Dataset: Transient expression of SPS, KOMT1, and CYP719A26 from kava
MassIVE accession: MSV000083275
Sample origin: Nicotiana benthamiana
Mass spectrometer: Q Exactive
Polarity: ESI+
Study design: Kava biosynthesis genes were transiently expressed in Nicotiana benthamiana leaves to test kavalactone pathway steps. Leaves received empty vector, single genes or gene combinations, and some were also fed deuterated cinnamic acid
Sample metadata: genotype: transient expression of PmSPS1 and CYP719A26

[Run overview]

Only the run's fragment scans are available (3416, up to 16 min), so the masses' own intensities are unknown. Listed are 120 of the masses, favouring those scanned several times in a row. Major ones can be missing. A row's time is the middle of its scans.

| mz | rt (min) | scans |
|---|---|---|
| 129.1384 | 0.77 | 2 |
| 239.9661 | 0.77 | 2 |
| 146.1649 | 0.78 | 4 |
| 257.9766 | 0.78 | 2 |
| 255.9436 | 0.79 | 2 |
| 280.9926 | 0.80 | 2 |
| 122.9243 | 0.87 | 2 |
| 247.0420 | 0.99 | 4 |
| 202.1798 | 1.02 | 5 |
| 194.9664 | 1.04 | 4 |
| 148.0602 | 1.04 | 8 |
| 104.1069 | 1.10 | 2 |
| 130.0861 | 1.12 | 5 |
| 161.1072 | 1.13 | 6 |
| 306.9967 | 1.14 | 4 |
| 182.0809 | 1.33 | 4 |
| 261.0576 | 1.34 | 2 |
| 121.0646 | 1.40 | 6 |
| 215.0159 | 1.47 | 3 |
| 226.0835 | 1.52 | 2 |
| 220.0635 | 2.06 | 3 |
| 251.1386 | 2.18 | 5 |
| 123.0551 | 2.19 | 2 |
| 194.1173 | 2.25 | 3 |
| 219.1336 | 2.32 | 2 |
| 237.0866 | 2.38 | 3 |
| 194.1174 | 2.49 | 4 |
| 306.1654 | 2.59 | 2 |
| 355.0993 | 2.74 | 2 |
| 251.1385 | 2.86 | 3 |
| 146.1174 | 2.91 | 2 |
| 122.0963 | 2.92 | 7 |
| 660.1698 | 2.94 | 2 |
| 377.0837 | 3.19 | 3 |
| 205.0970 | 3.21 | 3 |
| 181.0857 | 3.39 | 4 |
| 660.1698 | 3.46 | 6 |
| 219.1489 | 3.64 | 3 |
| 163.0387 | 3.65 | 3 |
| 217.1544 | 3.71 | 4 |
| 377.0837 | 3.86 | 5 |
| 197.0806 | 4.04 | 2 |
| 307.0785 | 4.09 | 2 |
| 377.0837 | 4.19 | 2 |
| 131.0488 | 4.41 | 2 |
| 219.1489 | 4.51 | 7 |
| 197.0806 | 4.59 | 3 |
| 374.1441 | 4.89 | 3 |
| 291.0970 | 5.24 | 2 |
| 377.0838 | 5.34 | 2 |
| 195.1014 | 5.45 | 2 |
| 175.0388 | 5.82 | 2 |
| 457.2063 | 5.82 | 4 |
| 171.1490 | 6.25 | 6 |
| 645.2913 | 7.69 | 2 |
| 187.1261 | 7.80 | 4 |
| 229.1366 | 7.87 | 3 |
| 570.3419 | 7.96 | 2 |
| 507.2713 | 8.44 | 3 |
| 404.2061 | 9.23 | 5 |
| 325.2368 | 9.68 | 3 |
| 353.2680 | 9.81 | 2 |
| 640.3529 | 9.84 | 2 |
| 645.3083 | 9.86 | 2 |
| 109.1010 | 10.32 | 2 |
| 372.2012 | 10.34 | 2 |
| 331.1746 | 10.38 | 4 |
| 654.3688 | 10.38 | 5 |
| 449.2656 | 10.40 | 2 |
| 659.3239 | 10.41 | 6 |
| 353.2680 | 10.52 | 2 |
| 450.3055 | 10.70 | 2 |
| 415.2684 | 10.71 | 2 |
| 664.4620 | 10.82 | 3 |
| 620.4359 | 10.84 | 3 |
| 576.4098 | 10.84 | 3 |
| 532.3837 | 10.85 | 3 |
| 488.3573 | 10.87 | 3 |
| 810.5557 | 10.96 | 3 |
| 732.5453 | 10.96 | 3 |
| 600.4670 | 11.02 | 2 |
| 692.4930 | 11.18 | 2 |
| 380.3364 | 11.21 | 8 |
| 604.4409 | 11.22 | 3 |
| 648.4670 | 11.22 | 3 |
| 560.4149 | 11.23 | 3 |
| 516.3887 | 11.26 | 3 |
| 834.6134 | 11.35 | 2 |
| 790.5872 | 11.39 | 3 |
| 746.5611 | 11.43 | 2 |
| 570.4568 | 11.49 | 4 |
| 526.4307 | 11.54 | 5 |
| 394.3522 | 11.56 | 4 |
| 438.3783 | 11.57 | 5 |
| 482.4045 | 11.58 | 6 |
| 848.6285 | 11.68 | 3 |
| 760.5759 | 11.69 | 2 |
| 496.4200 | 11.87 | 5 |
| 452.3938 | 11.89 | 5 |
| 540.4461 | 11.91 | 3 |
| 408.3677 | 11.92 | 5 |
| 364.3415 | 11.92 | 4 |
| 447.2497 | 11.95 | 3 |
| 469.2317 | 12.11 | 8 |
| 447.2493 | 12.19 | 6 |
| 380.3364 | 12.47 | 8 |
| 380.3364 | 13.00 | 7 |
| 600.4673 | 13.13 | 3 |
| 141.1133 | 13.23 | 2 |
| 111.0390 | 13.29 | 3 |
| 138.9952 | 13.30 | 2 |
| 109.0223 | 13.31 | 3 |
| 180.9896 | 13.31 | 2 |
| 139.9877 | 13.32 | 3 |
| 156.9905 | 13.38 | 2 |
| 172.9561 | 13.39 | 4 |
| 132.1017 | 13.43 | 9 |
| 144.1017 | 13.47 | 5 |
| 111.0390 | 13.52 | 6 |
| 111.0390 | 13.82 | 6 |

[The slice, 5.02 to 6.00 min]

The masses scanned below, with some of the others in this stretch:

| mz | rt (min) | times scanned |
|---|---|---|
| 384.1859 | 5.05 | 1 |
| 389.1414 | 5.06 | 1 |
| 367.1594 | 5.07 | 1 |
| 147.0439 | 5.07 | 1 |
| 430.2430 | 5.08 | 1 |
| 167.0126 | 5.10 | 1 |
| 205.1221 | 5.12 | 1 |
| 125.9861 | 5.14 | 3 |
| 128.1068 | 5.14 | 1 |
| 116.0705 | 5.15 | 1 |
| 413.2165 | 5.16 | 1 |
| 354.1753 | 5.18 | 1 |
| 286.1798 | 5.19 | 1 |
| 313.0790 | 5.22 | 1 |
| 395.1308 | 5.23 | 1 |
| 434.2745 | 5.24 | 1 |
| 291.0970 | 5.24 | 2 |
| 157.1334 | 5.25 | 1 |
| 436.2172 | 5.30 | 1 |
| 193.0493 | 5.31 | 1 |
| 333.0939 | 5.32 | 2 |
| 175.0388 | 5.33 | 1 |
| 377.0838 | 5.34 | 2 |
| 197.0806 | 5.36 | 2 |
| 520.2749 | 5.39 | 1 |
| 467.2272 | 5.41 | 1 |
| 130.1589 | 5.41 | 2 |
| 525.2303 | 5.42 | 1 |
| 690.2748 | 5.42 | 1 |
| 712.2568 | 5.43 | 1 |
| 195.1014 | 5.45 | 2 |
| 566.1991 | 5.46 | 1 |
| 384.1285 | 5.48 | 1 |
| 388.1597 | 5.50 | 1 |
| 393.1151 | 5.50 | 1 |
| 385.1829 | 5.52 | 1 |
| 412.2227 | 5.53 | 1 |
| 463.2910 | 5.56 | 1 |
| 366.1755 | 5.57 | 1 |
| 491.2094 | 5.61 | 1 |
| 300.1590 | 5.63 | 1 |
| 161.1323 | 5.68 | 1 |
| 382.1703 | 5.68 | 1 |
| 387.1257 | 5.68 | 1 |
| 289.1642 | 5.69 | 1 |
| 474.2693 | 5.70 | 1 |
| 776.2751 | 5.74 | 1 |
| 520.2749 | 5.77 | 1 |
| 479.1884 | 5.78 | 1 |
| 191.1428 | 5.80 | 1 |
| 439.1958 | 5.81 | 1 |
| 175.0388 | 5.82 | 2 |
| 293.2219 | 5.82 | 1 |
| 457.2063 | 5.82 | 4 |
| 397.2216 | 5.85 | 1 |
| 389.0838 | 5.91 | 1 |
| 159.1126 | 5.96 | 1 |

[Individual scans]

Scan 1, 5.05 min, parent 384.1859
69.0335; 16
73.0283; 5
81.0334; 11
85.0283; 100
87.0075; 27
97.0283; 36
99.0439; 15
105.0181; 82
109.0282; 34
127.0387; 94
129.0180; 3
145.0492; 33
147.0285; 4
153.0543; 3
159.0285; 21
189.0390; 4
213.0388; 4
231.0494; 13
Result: Ion C15H30NO10+, likely [M+NH4]+ of C15H26O10; structure open. Likely class: Organooxygen compounds.
Peak assignments: m/z 189.0390 C7H9O6+ | m/z 159.0285 C6H7O5+ | m/z 145.0492 C6H9O4+ | m/z 127.0387 C6H7O3+ | m/z 109.0282 C6H5O2+ | m/z 105.0181 C3H5O4+ | m/z 99.0439 C5H7O2+ | m/z 97.0283 C5H5O2+ | m/z 87.0075 C3H3O3+ | m/z 85.0283 C4H5O2+ | m/z 81.0334 C5H5O+ | m/z 73.0283 C3H5O2+ | m/z 69.0335 C4H5O+
Structure candidates for C15H26O10 [M+NH4]+, most likely first: CCCCOCCOC1OC(COC(=O)CC(=O)O)C(O)C(O)C1O (in silico), p=19% | not listed, p=81%

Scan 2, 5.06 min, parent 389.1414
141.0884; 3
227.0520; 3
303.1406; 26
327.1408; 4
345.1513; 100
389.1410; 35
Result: Elutes with scan 1, and together they fit one molecule, C15H26O10, as [M+NH4]+ there and [M+Na]+ here. That would make the ion C15H26NaO10+.
Peak assignments: m/z 389.1410 C15H26NaO10+ (precursor) | m/z 345.1513 C14H26NaO8+ | m/z 327.1408 C14H24NaO7+ | m/z 303.1406 C12H24NaO7+

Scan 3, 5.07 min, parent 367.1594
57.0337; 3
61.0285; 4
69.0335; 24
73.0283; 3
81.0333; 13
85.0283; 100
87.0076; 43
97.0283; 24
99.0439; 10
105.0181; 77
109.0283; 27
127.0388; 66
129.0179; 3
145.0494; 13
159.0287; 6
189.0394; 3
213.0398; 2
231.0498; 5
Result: Elutes with scan 1, and the two masses fit one molecule, C15H26O10, as [M+NH4]+ there and [M+H]+ here. That would make the ion C15H27O10+.
Peak assignments: m/z 159.0287 C6H7O5+ | m/z 145.0494 C6H9O4+ | m/z 127.0388 C6H7O3+ | m/z 109.0283 C6H5O2+ | m/z 105.0181 C3H5O4+ | m/z 99.0439 C5H7O2+ | m/z 97.0283 C5H5O2+ | m/z 87.0076 C3H3O3+ | m/z 85.0283 C4H5O2+ | m/z 81.0333 C5H5O+ | m/z 69.0335 C4H5O+
Structure candidates for C15H26O10 [M+H]+, most likely first: CCCCOCCOC1OC(COC(=O)CC(=O)O)C(O)C(O)C1O (in silico), p=15% | not listed, p=85%

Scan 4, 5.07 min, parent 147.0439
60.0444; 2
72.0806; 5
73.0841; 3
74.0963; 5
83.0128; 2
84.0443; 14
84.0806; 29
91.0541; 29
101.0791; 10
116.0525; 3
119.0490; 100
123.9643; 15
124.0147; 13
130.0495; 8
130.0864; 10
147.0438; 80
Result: Neutral losses: CO to 119.0490. By mass alone: 91.0541 C7H7+, 84.0806 C5H10N+, 84.0443 C4H6NO+, 72.0806 C4H10N+.

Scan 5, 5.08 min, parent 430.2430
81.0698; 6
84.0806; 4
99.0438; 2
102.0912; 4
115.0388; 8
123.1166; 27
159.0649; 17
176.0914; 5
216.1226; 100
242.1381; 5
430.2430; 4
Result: Ion formula C21H36NO8+; adduct and structure open. Likely class: Carboxylic acids and derivatives.
Peak assignments: m/z 430.2430 C21H36NO8+ (precursor) | m/z 242.1381 C12H20NO4+ | m/z 216.1226 C10H18NO4+ | m/z 176.0914 C7H14NO4+ | m/z 159.0649 C7H11O4+ | m/z 123.1166 C9H15+ | m/z 115.0388 C5H7O3+ | m/z 102.0912 C5H12NO+ | m/z 81.0698 C6H9+

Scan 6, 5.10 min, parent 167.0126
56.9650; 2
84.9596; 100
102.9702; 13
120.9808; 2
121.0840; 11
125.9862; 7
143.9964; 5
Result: Reads as inorganic or metal-containing ion.

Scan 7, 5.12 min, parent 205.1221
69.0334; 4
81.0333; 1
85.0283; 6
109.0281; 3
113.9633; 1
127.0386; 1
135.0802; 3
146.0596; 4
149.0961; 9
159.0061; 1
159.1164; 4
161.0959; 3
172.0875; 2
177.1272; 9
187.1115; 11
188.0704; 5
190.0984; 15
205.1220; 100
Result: Ion formula C13H17O2+; adduct and structure open.
Peak assignments: m/z 205.1220 C13H17O2+ (precursor) | m/z 190.0984 C12H14O2+• | m/z 187.1115 C13H15O+ | m/z 177.1272 C12H17O+ | m/z 172.0875 C12H12O+• | m/z 161.0959 C11H13O+ | m/z 159.1164 C12H15+ | m/z 149.0961 C10H13O+ | m/z 135.0802 C9H11O+ | m/z 109.0281 C6H5O2+ | m/z 85.0283 C4H5O2+ | m/z 81.0333 C5H5O+ | m/z 69.0334 C4H5O+

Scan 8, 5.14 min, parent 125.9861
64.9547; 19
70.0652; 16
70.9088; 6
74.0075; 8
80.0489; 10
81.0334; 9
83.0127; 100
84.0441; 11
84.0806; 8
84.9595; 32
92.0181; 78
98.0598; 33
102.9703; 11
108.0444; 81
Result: Not annotated.

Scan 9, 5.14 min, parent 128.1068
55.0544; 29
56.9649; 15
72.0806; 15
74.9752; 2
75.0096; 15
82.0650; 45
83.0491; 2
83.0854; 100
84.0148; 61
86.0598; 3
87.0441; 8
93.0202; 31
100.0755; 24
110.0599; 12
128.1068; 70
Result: Ion formula C7H14NO+; adduct and structure open.
Peak assignments: m/z 128.1068 C7H14NO+ (precursor) | m/z 100.0755 C5H10NO+ | m/z 83.0854 C6H11+ | m/z 82.0650 C5H8N+ | m/z 72.0806 C4H10N+ | m/z 55.0544 C4H7+
Structure candidates for C7H13NO [M+H]+, most likely first: N-Cyclohexylformamide, O=CNC1CCCCC1, p=38% | Cyclohexanecarboxamide, NC(=O)C1CCCCC1, p=6% | not listed, p=56%

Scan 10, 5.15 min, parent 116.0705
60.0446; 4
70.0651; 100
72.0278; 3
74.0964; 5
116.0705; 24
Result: Ion C5H10NO2+, likely [M+H]+ of C5H9NO2; structure open. Likely class: Carboxylic acids and derivatives.
Peak assignments: m/z 116.0705 C5H10NO2+ (precursor) | m/z 70.0651 C4H8N+ | m/z 60.0446 C2H6NO+
Structure candidates for C5H9NO2 [M+H]+, most likely first: Proline, O=C(O)C1CCCN1, p=19% | not listed, p=81%

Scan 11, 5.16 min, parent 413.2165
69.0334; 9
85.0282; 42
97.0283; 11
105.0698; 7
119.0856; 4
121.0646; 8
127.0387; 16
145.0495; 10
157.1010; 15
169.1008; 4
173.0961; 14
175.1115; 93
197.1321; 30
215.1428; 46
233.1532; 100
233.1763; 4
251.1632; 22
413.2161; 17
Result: Ion C21H33O8+, likely [M+H]+ of C21H32O8; structure open.
Peak assignments: m/z 413.2161 C21H33O8+ (precursor) | m/z 251.1632 C15H23O3+ | m/z 233.1532 C15H21O2+ | m/z 215.1428 C15H19O+ | m/z 197.1321 C15H17+ | m/z 175.1115 C12H15O+ | m/z 173.0961 C12H13O+ | m/z 157.1010 C12H13+ | m/z 145.0495 C6H9O4+ | m/z 127.0387 C6H7O3+ | m/z 121.0646 C8H9O+ | m/z 105.0698 C8H9+ | m/z 97.0283 C5H5O2+ | m/z 85.0282 C4H5O2+ | m/z 69.0334 C4H5O+

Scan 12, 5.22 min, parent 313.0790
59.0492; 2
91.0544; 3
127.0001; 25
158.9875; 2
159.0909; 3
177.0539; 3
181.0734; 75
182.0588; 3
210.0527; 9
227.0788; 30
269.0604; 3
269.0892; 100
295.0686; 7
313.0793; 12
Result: Tentatively Malonyltryptophan, O=C(O)CC(=O)NC(Cc1c[nH]c2ccccc12)C(=O)O (C14H14N2O5, [M+Na]+). Likely class: Carboxylic acids and derivatives.
Peak assignments: m/z 313.0793 C14H14N2NaO5+ (precursor) | m/z 295.0686 C14H12N2NaO4+ | m/z 269.0892 C13H14N2NaO3+ | m/z 227.0788 C11H12N2NaO2+ | m/z 210.0527 C11H9NNaO2+ | m/z 181.0734 C10H10N2Na+ | m/z 127.0001 C3H4NaO4+
Structure candidates for C14H14N2O5 [M+Na]+, most likely first: Malonyltryptophan, O=C(O)CC(=O)NC(Cc1c[nH]c2ccccc12)C(=O)O, p=60% | not listed, p=40%

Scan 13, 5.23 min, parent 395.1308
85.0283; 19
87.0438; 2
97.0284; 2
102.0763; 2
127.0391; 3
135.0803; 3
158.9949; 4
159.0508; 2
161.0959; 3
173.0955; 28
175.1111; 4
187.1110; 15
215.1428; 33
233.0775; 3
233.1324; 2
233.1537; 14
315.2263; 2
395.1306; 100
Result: Tentative formulas, best first: C17H24NaO9+, score 0.72; C23H23O4S+, score 0.28. Top candidate: [M+Na]+ of C17H24O9. Assuming C17H24NaO9+: assigned ions: 233.1537 C15H21O2+, 233.0775 C11H14NaO4+, 215.1428 C15H19O+, 187.1110 C13H15O+, 175.1111 C12H15O+, 173.0955 C12H13O+, 161.0959 C11H13O+, 135.0803 C9H11O+, 127.0391 C6H7O3+, 97.0284 C5H5O2+, 87.0438 C4H7O2+, 85.0283 C4H5O2+.

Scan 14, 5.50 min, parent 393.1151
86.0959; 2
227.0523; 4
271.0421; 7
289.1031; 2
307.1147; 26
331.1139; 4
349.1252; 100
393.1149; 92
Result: Ion C17H22NaO9+, likely [M+Na]+ of C17H22O9; structure open. Likely class: Organooxygen compounds.
Peak assignments: m/z 393.1149 C17H22NaO9+ (precursor) | m/z 349.1252 C16H22NaO7+ | m/z 331.1139 C16H20NaO6+ | m/z 307.1147 C14H20NaO6+ | m/z 271.0421 C9H12NaO8+ | m/z 227.0523 C8H12NaO6+

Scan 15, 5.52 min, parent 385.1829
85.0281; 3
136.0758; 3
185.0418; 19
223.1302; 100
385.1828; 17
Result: Ion C17H30NaO8+, likely [M+Na]+ of C17H30O8; structure open. Likely class: Fatty Acyls.
Peak assignments: m/z 385.1828 C17H30NaO8+ (precursor) | m/z 223.1302 C11H20NaO3+ | m/z 185.0418 C6H10NaO5+

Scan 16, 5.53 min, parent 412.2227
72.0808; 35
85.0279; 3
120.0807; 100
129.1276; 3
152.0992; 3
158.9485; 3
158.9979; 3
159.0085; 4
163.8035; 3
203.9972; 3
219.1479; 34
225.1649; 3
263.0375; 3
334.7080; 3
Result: Ion C23H30N3O4+, likely [M+H]+ of C23H29N3O4; structure open.
Peak assignments: m/z 219.1479 C13H19N2O+ | m/z 120.0807 C8H10N+ | m/z 72.0808 C4H10N+

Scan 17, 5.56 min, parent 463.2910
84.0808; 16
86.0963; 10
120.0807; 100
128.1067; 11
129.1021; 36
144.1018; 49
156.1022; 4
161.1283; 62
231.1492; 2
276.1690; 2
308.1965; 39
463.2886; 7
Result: Ion C24H39N4O5+, likely [M+H]+ of C24H38N4O5; structure open. Likely class: Polypeptides.
Peak assignments: m/z 463.2886 C24H39N4O5+ (precursor) | m/z 308.1965 C16H26N3O3+ | m/z 161.1283 C7H17N2O2+ | m/z 144.1018 C7H14NO2+ | m/z 129.1021 C6H13N2O+ | m/z 128.1067 C7H14NO+ | m/z 120.0807 C8H10N+ | m/z 86.0963 C5H12N+ | m/z 84.0808 C5H10N+
Structure candidates for C24H38N4O5 [M+H]+, most likely first: COC(=O)C(CCCCN)NC(=O)C(Cc1ccccc1)NC(=O)C(CC(C)C)NC(C)=O (in silico), p=14% | CCC(C)C(NC(C)=O)C(=O)NC(Cc1ccccc1)C(=O)NC(CCCCN)C(=O)OC (in silico), p=5% | not listed, p=81%

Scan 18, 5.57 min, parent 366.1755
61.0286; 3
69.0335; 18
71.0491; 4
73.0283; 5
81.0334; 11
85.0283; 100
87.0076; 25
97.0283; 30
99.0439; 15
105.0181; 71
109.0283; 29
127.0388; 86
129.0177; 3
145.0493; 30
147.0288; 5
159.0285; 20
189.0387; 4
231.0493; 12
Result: Ion C15H28NO9+, likely [M+NH4]+ of C15H24O9; structure open.
Peak assignments: m/z 189.0387 C7H9O6+ | m/z 159.0285 C6H7O5+ | m/z 147.0288 C5H7O5+ | m/z 145.0493 C6H9O4+ | m/z 127.0388 C6H7O3+ | m/z 109.0283 C6H5O2+ | m/z 105.0181 C3H5O4+ | m/z 99.0439 C5H7O2+ | m/z 97.0283 C5H5O2+ | m/z 87.0076 C3H3O3+ | m/z 85.0283 C4H5O2+ | m/z 81.0334 C5H5O+ | m/z 73.0283 C3H5O2+ | m/z 69.0335 C4H5O+
Structure candidates for C15H24O9 [M+NH4]+, most likely first: CCC=CCCOC1OC(COC(=O)CC(=O)O)C(O)C(O)C1O, p=43% | not listed, p=57%

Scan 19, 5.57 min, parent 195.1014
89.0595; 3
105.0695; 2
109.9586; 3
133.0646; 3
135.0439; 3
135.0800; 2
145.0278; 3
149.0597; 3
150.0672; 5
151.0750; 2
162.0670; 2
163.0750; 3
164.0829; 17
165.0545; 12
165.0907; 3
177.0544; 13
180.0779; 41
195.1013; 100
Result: Ion formula C11H15O3+; adduct and structure open.
Peak assignments: m/z 195.1013 C11H15O3+ (precursor) | m/z 180.0779 C10H12O3+• | m/z 165.0907 C10H13O2+ | m/z 165.0545 C9H9O3+ | m/z 164.0829 C10H12O2+• | m/z 163.0750 C10H11O2+ | m/z 151.0750 C9H11O2+ | m/z 150.0672 C9H10O2+• | m/z 149.0597 C9H9O2+ | m/z 135.0800 C9H11O+ | m/z 135.0439 C8H7O2+ | m/z 133.0646 C9H9O+ | m/z 105.0695 C8H9+

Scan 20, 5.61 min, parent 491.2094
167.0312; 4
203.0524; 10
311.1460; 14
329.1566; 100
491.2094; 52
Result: Ion C20H36NaO12+, likely [M+Na]+ of C20H36O12; structure open.
Peak assignments: m/z 491.2094 C20H36NaO12+ (precursor) | m/z 329.1566 C14H26NaO7+ | m/z 311.1460 C14H24NaO6+ | m/z 203.0524 C6H12NaO6+

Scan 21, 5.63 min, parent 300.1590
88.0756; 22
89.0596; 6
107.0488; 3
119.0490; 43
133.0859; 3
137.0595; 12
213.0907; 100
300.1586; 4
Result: Ion C18H22NO3+, likely [M+H]+ of C18H21NO3; structure open.
Peak assignments: m/z 300.1586 C18H22NO3+ (precursor) | m/z 213.0907 C14H13O2+ | m/z 137.0595 C8H9O2+ | m/z 119.0490 C8H7O+ | m/z 88.0756 C4H10NO+

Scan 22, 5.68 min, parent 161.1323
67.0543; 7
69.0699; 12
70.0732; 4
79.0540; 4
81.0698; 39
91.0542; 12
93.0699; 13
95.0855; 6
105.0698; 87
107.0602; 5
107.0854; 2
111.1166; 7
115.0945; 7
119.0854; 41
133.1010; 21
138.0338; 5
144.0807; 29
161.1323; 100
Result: Ion formula C12H17+; adduct and structure open. May be an in-source fragment.
Peak assignments: m/z 161.1323 C12H17+ (precursor) | m/z 133.1010 C10H13+ | m/z 119.0854 C9H11+ | m/z 111.1166 C8H15+ | m/z 105.0698 C8H9+ | m/z 95.0855 C7H11+ | m/z 93.0699 C7H9+ | m/z 91.0542 C7H7+ | m/z 81.0698 C6H9+ | m/z 79.0540 C6H7+ | m/z 69.0699 C5H9+ | m/z 67.0543 C5H7+

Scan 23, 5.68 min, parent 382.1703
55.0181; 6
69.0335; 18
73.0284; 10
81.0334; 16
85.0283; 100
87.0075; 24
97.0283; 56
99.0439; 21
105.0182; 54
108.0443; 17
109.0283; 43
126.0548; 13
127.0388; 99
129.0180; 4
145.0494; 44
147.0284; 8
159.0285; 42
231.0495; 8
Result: Ion C15H28NO10+, likely [M+NH4]+ of C15H24O10; structure open.
Peak assignments: m/z 159.0285 C6H7O5+ | m/z 147.0284 C5H7O5+ | m/z 145.0494 C6H9O4+ | m/z 129.0180 C5H5O4+ | m/z 127.0388 C6H7O3+ | m/z 109.0283 C6H5O2+ | m/z 105.0182 C3H5O4+ | m/z 99.0439 C5H7O2+ | m/z 97.0283 C5H5O2+ | m/z 87.0075 C3H3O3+ | m/z 85.0283 C4H5O2+ | m/z 81.0334 C5H5O+ | m/z 73.0284 C3H5O2+ | m/z 69.0335 C4H5O+ | m/z 55.0181 C3H3O+
Structure candidates for C15H24O10 [M+NH4]+, most likely first: CCCCCC(=O)OC1OC(COC(=O)CC(=O)O)C(O)C(O)C1O (in silico), p=20% | not listed, p=80%

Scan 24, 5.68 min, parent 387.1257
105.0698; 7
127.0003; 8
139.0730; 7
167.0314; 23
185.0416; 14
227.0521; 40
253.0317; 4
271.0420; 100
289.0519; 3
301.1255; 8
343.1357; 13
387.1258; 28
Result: Appears at about the same time as scan 23, and together they fit one molecule, C15H24O10, as [M+NH4]+ there and [M+Na]+ here. The ion is then C15H24NaO10+.
Peak assignments: m/z 387.1258 C15H24NaO10+ (precursor) | m/z 343.1357 C14H24NaO8+ | m/z 301.1255 C12H22NaO7+ | m/z 271.0420 C9H12NaO8+ | m/z 227.0521 C8H12NaO6+ | m/z 185.0416 C6H10NaO5+ | m/z 167.0314 C6H8NaO4+ | m/z 139.0730 C6H12NaO2+ | m/z 127.0003 C3H4NaO4+ | m/z 105.0698 C8H9+
Structure candidates for C15H24O10 [M+Na]+, most likely first: CCCCCC(=O)OC1OC(COC(=O)CC(=O)O)C(O)C(O)C1O (in silico), p=17% | not listed, p=83%

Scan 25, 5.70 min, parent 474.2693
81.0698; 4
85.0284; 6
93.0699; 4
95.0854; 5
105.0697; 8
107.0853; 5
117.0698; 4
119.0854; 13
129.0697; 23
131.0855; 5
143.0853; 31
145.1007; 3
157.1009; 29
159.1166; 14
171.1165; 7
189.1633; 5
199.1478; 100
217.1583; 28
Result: Ion C23H40NO9+, likely [M+NH4]+ of C23H36O9; structure open. Likely class: Prenol lipids.
Peak assignments: m/z 217.1583 C15H21O+ | m/z 199.1478 C15H19+ | m/z 189.1633 C14H21+ | m/z 171.1165 C13H15+ | m/z 159.1166 C12H15+ | m/z 157.1009 C12H13+ | m/z 143.0853 C11H11+ | m/z 131.0855 C10H11+ | m/z 129.0697 C10H9+ | m/z 119.0854 C9H11+ | m/z 117.0698 C9H9+ | m/z 107.0853 C8H11+ | m/z 105.0697 C8H9+ | m/z 95.0854 C7H11+ | m/z 93.0699 C7H9+ | m/z 85.0284 C4H5O2+

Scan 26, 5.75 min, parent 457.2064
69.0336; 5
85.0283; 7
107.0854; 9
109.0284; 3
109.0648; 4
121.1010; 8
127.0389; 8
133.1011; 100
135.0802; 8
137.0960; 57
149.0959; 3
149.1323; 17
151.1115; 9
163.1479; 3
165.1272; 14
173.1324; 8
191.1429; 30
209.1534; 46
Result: Ion formula C22H33O10+; adduct and structure open. Likely class: Fatty Acyls.
Peak assignments: m/z 209.1534 C13H21O2+ | m/z 191.1429 C13H19O+ | m/z 173.1324 C13H17+ | m/z 165.1272 C11H17O+ | m/z 151.1115 C10H15O+ | m/z 149.1323 C11H17+ | m/z 137.0960 C9H13O+ | m/z 135.0802 C9H11O+ | m/z 133.1011 C10H13+ | m/z 127.0389 C6H7O3+ | m/z 121.1010 C9H13+ | m/z 107.0854 C8H11+ | m/z 85.0283 C4H5O2+ | m/z 69.0336 C4H5O+

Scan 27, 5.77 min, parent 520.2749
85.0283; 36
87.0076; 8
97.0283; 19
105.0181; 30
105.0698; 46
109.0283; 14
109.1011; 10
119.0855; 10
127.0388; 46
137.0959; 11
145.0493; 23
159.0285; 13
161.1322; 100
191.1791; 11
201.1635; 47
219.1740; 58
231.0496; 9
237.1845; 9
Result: Ion C24H42NO11+, likely [M+NH4]+ of C24H38O11; structure open.
Peak assignments: m/z 237.1845 C15H25O2+ | m/z 231.0496 C9H11O7+ | m/z 219.1740 C15H23O+ | m/z 201.1635 C15H21+ | m/z 191.1791 C14H23+ | m/z 161.1322 C12H17+ | m/z 159.0285 C6H7O5+ | m/z 145.0493 C6H9O4+ | m/z 137.0959 C9H13O+ | m/z 127.0388 C6H7O3+ | m/z 119.0855 C9H11+ | m/z 109.1011 C8H13+ | m/z 109.0283 C6H5O2+ | m/z 105.0698 C8H9+ | m/z 105.0181 C3H5O4+ | m/z 97.0283 C5H5O2+ | m/z 87.0076 C3H3O3+ | m/z 85.0283 C4H5O2+

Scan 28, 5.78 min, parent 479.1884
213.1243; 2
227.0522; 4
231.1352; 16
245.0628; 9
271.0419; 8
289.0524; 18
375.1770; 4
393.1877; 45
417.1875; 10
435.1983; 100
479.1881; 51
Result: Ion C22H32NaO10+, likely [M+Na]+ of C22H32O10; structure open.
Peak assignments: m/z 479.1881 C22H32NaO10+ (precursor) | m/z 435.1983 C21H32NaO8+ | m/z 417.1875 C21H30NaO7+ | m/z 393.1877 C19H30NaO7+ | m/z 289.0524 C9H14NaO9+ | m/z 271.0419 C9H12NaO8+ | m/z 245.0628 C8H14NaO7+ | m/z 231.1352 C13H20NaO2+ | m/z 227.0522 C8H12NaO6+
Structure candidates for C22H32O10 [M+Na]+, most likely first: CC1=CC(=O)CC(C)(C)C1C=CC(C)OC1OC(COC(=O)CC(=O)O)C(O)C(O)C1O (in silico), p=16% | not listed, p=84%

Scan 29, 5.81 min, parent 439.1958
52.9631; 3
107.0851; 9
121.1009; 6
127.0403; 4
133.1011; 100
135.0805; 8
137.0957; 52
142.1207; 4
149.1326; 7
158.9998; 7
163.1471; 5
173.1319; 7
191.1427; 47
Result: Ion formula C22H31O9+; adduct and structure open.
Peak assignments: m/z 191.1427 C13H19O+ | m/z 173.1319 C13H17+ | m/z 163.1471 C12H19+ | m/z 149.1326 C11H17+ | m/z 137.0957 C9H13O+ | m/z 135.0805 C9H11O+ | m/z 133.1011 C10H13+ | m/z 121.1009 C9H13+ | m/z 107.0851 C8H11+

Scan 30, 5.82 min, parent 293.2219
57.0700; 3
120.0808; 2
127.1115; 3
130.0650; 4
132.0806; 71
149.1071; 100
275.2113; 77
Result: Ion C17H29N2O2+, likely [M+H]+ of C17H28N2O2; structure open. Likely class: Pyridines and derivatives.
Peak assignments: m/z 275.2113 C17H27N2O+ | m/z 149.1071 C9H13N2+ | m/z 132.0806 C9H10N+ | m/z 130.0650 C9H8N+
Structure candidates for C17H28N2O2 [M+H]+, most likely first: CCCCCCCC(=O)NCCCC(O)c1cccnc1 (in silico), p=20% | not listed, p=80%

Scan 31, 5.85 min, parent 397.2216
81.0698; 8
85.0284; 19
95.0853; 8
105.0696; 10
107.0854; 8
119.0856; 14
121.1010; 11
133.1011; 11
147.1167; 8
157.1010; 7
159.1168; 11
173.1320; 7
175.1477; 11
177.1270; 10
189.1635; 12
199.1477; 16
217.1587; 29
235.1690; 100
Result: Ion C21H33O7+, likely [M+H]+ of C21H32O7; structure open.
Peak assignments: m/z 235.1690 C15H23O2+ | m/z 217.1587 C15H21O+ | m/z 199.1477 C15H19+ | m/z 189.1635 C14H21+ | m/z 177.1270 C12H17O+ | m/z 175.1477 C13H19+ | m/z 173.1320 C13H17+ | m/z 159.1168 C12H15+ | m/z 157.1010 C12H13+ | m/z 147.1167 C11H15+ | m/z 133.1011 C10H13+ | m/z 121.1010 C9H13+ | m/z 119.0856 C9H11+ | m/z 107.0854 C8H11+ | m/z 105.0696 C8H9+ | m/z 95.0853 C7H11+ | m/z 85.0284 C4H5O2+ | m/z 81.0698 C6H9+

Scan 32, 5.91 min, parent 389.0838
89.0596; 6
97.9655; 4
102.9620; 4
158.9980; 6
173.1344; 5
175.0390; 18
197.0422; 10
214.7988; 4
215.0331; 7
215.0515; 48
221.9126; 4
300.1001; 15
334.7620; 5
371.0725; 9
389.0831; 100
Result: Ion C17H18NaO9+, likely [M+Na]+ of C17H18O9; structure open. Likely class: Organooxygen compounds.
Peak assignments: m/z 389.0831 C17H18NaO9+ (precursor) | m/z 371.0725 C17H16NaO8+ | m/z 215.0515 C7H12NaO6+ | m/z 215.0331 C12H7O4+ | m/z 197.0422 C7H10NaO5+ | m/z 175.0390 C10H7O3+ | m/z 89.0596 C4H9O2+
Structure candidates for C17H18O9 [M+Na]+, most likely first: O=C(C=Cc1ccc2c(c1)OCO2)OC1CC(O)(C(=O)O)CC(O)C1O (in silico), p=16% | O=C(C=Cc1ccc2c(c1)OCO2)OC1C(O)CC(O)(C(=O)O)CC1O (in silico), p=7% | not listed, p=77%

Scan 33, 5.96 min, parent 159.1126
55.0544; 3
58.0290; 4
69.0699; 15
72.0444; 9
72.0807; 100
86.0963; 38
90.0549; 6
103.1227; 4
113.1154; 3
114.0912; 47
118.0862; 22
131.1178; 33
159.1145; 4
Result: Ion formula C7H15N2O2+; adduct and structure open.
Peak assignments: m/z 131.1178 C6H15N2O+ | m/z 118.0862 C5H12NO2+ | m/z 114.0912 C6H12NO+ | m/z 90.0549 C3H8NO2+ | m/z 86.0963 C5H12N+ | m/z 72.0807 C4H10N+ | m/z 72.0444 C3H6NO+ | m/z 69.0699 C5H9+ | m/z 58.0290 C2H4NO+

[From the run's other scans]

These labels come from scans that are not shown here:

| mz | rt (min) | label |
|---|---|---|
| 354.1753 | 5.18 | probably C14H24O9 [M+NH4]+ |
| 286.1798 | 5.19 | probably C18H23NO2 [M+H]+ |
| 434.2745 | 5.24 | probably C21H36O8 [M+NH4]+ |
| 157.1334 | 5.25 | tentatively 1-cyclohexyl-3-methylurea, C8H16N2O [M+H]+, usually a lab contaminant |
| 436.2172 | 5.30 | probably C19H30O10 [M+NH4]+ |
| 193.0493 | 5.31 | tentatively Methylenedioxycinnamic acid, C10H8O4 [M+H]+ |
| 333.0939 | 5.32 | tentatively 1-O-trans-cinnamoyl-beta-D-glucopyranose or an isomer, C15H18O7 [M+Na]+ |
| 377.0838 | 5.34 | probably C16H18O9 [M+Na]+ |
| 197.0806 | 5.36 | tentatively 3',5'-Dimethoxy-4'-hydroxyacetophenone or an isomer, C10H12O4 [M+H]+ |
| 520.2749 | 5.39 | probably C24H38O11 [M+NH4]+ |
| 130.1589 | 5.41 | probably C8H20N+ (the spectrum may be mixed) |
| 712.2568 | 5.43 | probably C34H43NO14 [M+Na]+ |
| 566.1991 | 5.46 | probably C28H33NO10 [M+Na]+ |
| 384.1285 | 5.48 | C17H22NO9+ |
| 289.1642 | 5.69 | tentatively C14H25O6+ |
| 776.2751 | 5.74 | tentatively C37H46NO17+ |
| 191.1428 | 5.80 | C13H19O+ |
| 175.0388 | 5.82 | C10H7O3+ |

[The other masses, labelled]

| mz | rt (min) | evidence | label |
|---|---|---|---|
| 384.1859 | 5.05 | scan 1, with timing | probably [M+NH4]+ of the molecule that gives 367.1594 (C15H26O10) |
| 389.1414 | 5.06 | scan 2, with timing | probably [M+Na]+ of the molecule that gives 367.1594 (C15H26O10) |
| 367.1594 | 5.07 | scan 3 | probably C15H26O10 [M+H]+ |
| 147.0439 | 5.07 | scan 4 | unknown |
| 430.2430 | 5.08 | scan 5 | C21H36NO8+ |
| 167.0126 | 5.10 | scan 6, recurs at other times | probably an inorganic or metal-containing ion (perhaps background, or a peak's tail) |
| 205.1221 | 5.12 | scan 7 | C13H17O2+ |
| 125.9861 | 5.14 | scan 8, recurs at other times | unknown (perhaps background, or a peak's tail) |
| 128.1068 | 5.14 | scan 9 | C7H14NO+ |
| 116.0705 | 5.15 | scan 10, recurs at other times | probably C5H9NO2 [M+H]+ (perhaps background, or a peak's tail) |
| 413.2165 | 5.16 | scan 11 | probably C21H32O8 [M+H]+ |
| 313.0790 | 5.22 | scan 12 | tentatively Malonyltryptophan, C14H14N2O5 [M+Na]+ |
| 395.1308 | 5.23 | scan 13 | unknown |
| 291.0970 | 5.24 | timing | probably [M+H]+ of the molecule that gives 313.0790 (tentatively Malonyltryptophan) |
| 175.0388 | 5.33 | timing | probably [M+H-H2O]+ of the molecule that gives 193.0493 (tentatively Methylenedioxycinnamic acid) |
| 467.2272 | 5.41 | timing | probably [M+H-2H2O]+ of the molecule that gives 520.2749 (C24H38O11) |
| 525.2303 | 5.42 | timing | probably [M+Na]+ of the molecule that gives 520.2749 (C24H38O11) |
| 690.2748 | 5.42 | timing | probably [M+H]+ of the molecule that gives 712.2568 (C34H43NO14) |
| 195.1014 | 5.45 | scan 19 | C11H15O3+ |
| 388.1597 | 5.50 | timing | probably [M+NH4]+ of the molecule that gives 393.1151 (C17H22O9) |
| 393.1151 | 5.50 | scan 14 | probably C17H22O9 [M+Na]+ |
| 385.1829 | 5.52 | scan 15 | probably C17H30O8 [M+Na]+ |
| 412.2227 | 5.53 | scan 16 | probably C23H29N3O4 [M+H]+ |
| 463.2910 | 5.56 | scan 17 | probably C24H38N4O5 [M+H]+ |
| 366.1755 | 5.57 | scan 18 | probably C15H24O9 [M+NH4]+ |
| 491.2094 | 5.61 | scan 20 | probably C20H36O12 [M+Na]+ |
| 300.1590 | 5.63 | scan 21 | probably C18H21NO3 [M+H]+ |
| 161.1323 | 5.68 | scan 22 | C12H17+ |
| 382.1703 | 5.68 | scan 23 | probably C15H24O10 [M+NH4]+ |
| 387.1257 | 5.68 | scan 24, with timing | probably [M+Na]+ of the molecule that gives 382.1703 (C15H24O10) |
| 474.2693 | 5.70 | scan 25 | probably C23H36O9 [M+NH4]+ |
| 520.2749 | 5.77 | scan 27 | probably C24H38O11 [M+NH4]+ |
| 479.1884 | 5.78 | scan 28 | probably C22H32O10 [M+Na]+ |
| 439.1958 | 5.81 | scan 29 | C22H31O9+ |
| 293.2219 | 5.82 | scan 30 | probably C17H28N2O2 [M+H]+ |
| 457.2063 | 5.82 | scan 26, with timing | probably [M+H]+ of the molecule that gives 479.1884 (C22H32O10) |
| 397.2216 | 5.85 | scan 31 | probably C21H32O7 [M+H]+ |
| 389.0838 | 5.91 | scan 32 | probably C17H18O9 [M+Na]+ |
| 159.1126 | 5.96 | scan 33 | C7H15N2O2+ |

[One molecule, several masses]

- At 5.07 min, 3 masses probably come from one molecule, C15H26O10: 367.1594 [M+H]+, 389.1414 [M+Na]+ and 384.1859 [M+NH4]+.
- At 5.22 min, 2 masses probably come from one molecule, tentatively Malonyltryptophan (C14H14N2O5): 313.0790 [M+Na]+ and 291.0970 [M+H]+.
- At 5.31 min, 2 masses probably come from one molecule, tentatively Methylenedioxycinnamic acid (C10H8O4): 193.0493 [M+H]+ and 175.0388 [M+H-H2O]+.
- At 5.39 min, 3 masses probably come from one molecule, C24H38O11: 520.2749 [M+NH4]+, 525.2303 [M+Na]+ and 467.2272 [M+H-2H2O]+.
- At 5.43 min, 2 masses probably come from one molecule, C34H43NO14: 712.2568 [M+Na]+ and 690.2748 [M+H]+.
- At 5.50 min, 2 masses probably come from one molecule, C17H22O9: 393.1151 [M+Na]+ and 388.1597 [M+NH4]+.
- At 5.68 min, 2 masses probably come from one molecule, C15H24O10: 382.1703 [M+NH4]+ and 387.1257 [M+Na]+.
- At 5.78 min, 2 masses probably come from one molecule, C22H32O10: 479.1884 [M+Na]+ and 457.2063 [M+H]+.